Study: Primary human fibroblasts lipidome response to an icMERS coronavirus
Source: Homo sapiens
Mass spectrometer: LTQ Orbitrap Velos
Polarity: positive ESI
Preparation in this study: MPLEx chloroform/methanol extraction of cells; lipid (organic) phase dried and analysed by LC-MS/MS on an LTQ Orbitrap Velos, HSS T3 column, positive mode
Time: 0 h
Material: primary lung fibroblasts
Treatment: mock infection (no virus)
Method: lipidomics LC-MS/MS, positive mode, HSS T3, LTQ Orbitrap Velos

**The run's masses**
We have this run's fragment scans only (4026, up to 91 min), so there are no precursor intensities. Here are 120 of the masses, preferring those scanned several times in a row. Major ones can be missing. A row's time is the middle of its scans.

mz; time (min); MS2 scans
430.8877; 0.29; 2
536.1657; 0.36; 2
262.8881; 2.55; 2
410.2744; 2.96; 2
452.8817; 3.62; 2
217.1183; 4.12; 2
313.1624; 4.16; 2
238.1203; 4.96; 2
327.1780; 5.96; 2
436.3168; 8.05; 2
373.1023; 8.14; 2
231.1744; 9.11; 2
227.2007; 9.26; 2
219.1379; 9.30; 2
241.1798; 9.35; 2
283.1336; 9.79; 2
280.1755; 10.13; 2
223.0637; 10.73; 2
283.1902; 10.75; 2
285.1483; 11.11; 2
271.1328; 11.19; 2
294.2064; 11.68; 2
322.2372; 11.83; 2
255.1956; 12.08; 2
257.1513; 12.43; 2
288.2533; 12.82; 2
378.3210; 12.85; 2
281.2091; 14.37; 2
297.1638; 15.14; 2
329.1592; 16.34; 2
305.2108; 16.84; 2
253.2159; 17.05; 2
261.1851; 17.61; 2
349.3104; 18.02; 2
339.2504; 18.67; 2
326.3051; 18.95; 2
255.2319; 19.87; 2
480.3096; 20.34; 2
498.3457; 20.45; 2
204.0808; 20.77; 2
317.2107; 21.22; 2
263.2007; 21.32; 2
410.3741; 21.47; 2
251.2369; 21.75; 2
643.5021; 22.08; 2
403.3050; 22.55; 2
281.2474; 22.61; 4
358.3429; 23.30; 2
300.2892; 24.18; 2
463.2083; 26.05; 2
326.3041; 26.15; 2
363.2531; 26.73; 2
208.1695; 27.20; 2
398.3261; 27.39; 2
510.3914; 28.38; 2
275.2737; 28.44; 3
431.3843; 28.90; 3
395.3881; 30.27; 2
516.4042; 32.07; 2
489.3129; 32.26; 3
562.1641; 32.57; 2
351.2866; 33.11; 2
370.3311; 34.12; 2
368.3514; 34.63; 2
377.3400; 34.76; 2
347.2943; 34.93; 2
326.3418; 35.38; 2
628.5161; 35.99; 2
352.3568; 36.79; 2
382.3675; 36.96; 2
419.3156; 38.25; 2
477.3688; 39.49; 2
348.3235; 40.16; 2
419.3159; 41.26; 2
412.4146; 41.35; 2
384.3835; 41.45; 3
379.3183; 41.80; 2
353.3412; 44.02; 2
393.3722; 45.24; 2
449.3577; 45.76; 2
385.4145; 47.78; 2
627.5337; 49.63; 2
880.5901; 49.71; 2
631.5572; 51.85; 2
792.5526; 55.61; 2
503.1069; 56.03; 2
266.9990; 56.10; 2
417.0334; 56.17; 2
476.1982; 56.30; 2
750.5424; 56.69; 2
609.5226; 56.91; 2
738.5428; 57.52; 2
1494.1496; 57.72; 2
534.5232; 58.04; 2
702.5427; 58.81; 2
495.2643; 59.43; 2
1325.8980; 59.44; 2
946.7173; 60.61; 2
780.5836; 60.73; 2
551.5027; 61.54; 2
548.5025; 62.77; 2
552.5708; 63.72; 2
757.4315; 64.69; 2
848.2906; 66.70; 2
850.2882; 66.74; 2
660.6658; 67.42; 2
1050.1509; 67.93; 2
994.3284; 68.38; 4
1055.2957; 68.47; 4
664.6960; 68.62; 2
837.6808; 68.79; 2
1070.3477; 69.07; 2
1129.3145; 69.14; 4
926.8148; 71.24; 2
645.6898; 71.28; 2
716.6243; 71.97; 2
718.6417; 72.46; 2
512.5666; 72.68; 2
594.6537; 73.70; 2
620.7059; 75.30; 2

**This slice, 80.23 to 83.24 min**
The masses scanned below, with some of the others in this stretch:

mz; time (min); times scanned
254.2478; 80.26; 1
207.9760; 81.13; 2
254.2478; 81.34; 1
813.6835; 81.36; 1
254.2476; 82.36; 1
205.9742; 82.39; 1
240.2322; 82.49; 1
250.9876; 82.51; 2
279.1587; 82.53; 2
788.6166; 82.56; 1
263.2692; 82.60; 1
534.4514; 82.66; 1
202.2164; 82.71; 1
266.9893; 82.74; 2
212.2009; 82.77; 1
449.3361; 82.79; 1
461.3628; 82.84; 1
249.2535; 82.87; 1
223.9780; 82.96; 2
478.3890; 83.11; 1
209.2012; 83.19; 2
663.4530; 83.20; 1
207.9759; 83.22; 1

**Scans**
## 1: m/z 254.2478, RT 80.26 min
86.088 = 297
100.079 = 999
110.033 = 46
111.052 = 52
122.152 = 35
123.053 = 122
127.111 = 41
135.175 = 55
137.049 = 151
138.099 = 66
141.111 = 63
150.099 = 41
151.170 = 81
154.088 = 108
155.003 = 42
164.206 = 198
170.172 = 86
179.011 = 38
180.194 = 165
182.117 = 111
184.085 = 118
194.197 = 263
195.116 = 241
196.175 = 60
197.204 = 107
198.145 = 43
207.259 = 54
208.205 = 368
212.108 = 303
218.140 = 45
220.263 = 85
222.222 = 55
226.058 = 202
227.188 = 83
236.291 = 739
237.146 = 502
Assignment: Ion formula probably C16H32NO+. Much of the strong signal is not assigned to this ion.

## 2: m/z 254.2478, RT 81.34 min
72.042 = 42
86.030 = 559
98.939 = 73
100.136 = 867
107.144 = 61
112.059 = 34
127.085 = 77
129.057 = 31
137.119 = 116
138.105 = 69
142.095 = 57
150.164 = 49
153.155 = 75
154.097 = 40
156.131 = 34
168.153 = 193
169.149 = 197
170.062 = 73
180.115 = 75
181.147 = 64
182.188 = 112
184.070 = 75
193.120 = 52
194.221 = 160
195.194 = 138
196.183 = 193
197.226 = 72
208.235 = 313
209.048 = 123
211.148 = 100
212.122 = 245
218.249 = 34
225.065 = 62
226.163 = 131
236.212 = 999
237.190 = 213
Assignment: Ion formula probably C16H32NO+. Much of the strong signal is not assigned to this ion.

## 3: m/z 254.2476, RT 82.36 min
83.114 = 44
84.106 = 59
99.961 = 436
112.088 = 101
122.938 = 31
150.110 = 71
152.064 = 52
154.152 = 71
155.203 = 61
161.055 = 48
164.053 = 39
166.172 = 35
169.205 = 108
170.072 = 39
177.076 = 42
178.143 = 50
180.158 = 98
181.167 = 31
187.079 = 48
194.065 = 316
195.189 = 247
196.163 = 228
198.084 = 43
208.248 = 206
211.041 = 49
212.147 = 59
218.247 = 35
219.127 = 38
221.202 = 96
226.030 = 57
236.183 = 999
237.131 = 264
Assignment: Ion formula probably C16H32NO+. A better scan would help confirm this. Much of the strong signal is not assigned to this ion.

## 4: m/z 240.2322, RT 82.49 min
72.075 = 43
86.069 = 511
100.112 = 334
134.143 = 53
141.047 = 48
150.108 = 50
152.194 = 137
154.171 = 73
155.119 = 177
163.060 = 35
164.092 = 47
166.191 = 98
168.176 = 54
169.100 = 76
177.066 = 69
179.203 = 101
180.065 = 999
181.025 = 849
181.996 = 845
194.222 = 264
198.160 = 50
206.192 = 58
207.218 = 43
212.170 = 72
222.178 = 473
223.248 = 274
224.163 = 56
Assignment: Small ions: 100.112 C6H14N+.

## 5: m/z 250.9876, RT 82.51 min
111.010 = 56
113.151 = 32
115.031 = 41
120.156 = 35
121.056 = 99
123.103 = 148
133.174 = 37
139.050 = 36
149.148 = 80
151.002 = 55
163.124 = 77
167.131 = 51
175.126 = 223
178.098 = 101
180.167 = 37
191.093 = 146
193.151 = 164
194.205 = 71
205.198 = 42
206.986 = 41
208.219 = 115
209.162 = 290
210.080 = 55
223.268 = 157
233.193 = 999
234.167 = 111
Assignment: Likely inorganic or metal-containing ion. A better scan would help confirm this. (p = 0.78)

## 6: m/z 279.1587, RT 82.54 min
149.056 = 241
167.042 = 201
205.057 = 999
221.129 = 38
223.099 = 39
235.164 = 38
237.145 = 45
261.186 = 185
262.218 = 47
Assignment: Ion formula C16H23O4+; adduct and structure open. A better scan would help confirm this. Much of the strong signal is not assigned to this ion.

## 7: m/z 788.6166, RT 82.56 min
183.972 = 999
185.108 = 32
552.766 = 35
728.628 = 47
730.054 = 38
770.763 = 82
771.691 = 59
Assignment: Ion formula probably C44H87NO8P+. Much of the strong signal is not assigned to this ion.

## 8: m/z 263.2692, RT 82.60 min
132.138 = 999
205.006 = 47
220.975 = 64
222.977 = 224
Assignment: Ion formula probably C14H35N2O2+. (p = 0.81).
Fragment ions:
  132.138 C7H18NO+

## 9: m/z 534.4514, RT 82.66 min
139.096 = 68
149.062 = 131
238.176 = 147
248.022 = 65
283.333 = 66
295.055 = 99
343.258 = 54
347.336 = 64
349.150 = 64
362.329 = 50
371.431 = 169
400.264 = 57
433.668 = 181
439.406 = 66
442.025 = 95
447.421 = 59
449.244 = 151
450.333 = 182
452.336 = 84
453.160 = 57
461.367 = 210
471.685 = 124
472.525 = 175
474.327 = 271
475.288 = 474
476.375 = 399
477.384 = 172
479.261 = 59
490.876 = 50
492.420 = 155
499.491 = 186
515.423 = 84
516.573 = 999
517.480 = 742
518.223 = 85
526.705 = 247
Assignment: Ion formula probably C33H60NO4+.

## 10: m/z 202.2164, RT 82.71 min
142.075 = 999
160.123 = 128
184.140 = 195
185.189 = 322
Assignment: Ion formula probably C12H28NO+. Much of the strong signal is not assigned to this ion.

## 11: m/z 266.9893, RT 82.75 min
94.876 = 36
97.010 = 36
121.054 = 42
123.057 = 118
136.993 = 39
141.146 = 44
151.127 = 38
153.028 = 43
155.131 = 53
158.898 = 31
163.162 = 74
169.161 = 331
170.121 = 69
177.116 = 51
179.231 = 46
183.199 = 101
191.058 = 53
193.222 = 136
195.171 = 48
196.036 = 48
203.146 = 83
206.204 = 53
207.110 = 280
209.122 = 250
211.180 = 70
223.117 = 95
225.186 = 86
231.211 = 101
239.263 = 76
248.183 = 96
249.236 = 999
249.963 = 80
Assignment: Likely inorganic or metal-containing ion. A better scan would help confirm this. (p = 0.78)

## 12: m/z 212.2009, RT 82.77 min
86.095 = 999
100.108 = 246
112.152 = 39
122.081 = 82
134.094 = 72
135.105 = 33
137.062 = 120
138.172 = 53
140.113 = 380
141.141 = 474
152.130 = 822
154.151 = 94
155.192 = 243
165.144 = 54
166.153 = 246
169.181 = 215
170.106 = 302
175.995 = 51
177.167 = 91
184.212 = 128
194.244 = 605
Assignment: Ion formula probably C13H26NO+. Much of the strong signal is not assigned to this ion.

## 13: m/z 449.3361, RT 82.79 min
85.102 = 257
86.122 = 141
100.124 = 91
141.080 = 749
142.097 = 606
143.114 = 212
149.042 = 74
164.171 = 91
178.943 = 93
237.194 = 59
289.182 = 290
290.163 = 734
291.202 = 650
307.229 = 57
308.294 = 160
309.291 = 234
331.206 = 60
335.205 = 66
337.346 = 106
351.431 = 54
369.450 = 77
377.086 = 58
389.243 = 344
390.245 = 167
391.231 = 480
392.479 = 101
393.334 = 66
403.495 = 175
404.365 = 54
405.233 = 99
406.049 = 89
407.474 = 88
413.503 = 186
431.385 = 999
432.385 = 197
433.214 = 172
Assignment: Small ions: 142.097 C6H12N3O+, 85.102 C6H13+.

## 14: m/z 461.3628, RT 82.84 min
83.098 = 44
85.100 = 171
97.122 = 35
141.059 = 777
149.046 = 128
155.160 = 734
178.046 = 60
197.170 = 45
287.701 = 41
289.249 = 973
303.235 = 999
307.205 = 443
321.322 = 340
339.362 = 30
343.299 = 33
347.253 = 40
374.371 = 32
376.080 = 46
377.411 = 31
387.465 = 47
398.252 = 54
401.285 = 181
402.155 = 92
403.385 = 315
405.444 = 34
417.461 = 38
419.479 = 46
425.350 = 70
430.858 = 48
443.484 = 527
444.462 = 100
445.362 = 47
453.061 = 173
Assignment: Ion formula probably C29H49O4+. A better scan would help confirm this. Much of the strong signal is not assigned to this ion.

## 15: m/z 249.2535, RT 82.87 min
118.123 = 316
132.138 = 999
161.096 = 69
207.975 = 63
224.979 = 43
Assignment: Small ions: 132.138 C7H18NO+, 118.123 C6H16NO+.

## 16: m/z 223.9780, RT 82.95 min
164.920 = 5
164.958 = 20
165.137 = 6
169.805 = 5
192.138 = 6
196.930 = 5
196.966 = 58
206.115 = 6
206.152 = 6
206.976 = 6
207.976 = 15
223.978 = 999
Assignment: Likely inorganic or metal-containing ion. (p = 0.80)

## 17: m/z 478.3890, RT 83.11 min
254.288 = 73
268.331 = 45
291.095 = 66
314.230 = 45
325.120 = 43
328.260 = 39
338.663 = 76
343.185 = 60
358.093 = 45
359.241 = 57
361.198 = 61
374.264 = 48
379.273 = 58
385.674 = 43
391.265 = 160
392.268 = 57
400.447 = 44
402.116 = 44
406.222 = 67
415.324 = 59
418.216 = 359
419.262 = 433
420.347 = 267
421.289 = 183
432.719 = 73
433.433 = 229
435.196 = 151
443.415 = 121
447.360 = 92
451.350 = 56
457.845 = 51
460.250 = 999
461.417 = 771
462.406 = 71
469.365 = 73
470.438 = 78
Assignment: Ion formula probably C29H52NO4+. Much of the strong signal is not assigned to this ion.

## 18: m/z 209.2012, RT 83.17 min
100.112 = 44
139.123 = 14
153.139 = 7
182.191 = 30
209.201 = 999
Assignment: Ion C13H25N2+, likely [M+H]+ of C13H24N2; structure open. (p = 0.82).
Fragment ions:
  100.112 C6H14N+
  139.123 C8H15N2+
  153.139 C9H17N2+
  182.191 C12H24N+
  209.201 precursor

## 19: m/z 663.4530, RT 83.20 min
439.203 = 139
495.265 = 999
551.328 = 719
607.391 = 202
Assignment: Likely Tris(2,4-di-tert-butylphenyl)phosphate, CC(C)(C)c1ccc(OP(=O)(Oc2ccc(C(C)(C)C)cc2C(C)(C)C)Oc2ccc(C(C)(C)C)cc2C(C)(C)C)c(C(C)(C)C)c1 (C42H63O4P, [M+H]+). (p = 0.80). Likely class: Organic phosphoric acids and derivatives.
Fragment ions:
  439.203 C26H32O4P+
  495.265 C30H40O4P+
  551.328 C34H48O4P+
  607.391 C38H56O4P+
Ranked candidates for C42H63O4P [M+H]+:
  Tris(2,4-di-tert-butylphenyl)phosphate, CC(C)(C)c1ccc(OP(=O)(Oc2ccc(C(C)(C)C)cc2C(C)(C)C)Oc2ccc(C(C)(C)C)cc2C(C)(C)C)c(C(C)(C)C)c1, p=0.80
  tris(3,5-ditert-butylphenyl) phosphate, CC(C)(C)c1cc(OP(=O)(Oc2cc(C(C)(C)C)cc(C(C)(C)C)c2)Oc2cc(C(C)(C)C)cc(C(C)(C)C)c2)cc(C(C)(C)C)c1, p=0.04
  none of these, p=0.16

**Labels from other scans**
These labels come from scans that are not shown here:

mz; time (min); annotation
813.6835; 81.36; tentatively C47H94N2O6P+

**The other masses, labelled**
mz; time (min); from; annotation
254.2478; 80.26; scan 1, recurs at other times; tentatively C16H32NO+ (the spectrum may be mixed) (perhaps background, or a peak's tail)
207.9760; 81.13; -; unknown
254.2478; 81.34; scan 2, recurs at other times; tentatively C16H32NO+ (the spectrum may be mixed) (perhaps background, or a peak's tail)
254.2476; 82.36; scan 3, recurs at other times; tentatively C16H32NO+ (the spectrum may be mixed) (perhaps background, or a peak's tail)
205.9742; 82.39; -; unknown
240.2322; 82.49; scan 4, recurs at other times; unknown (perhaps background, or a peak's tail)
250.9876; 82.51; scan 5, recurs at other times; probably an inorganic or metal-containing ion (perhaps background, or a peak's tail)
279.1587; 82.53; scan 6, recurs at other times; probably C16H23O4+ (the spectrum may be mixed) (perhaps background, or a peak's tail)
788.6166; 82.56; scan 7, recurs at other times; tentatively C44H87NO8P+ (the spectrum may be mixed) (perhaps background, or a peak's tail)
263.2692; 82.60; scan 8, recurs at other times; tentatively C14H35N2O2+ (perhaps background, or a peak's tail)
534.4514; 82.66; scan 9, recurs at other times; tentatively C33H60NO4+ (perhaps background, or a peak's tail)
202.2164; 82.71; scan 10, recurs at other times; tentatively C12H28NO+ (the spectrum may be mixed) (perhaps background, or a peak's tail)
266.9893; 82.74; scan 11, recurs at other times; probably an inorganic or metal-containing ion (perhaps background, or a peak's tail)
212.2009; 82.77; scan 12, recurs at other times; tentatively C13H26NO+ (the spectrum may be mixed) (perhaps background, or a peak's tail)
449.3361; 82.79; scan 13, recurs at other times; unknown (perhaps background, or a peak's tail)
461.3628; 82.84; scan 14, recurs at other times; tentatively C29H49O4+ (the spectrum may be mixed) (perhaps background, or a peak's tail)
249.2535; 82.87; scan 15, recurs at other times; unknown (perhaps background, or a peak's tail)
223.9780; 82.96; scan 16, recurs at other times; probably an inorganic or metal-containing ion (perhaps background, or a peak's tail)
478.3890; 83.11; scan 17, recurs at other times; tentatively C29H52NO4+ (the spectrum may be mixed) (perhaps background, or a peak's tail)
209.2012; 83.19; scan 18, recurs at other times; probably C13H24N2 [M+H]+ (perhaps background, or a peak's tail)
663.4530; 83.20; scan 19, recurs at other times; likely Tris(2,4-di-tert-butylphenyl)phosphate, C42H63O4P [M+H]+, usually a lab contaminant (perhaps background, or a peak's tail)
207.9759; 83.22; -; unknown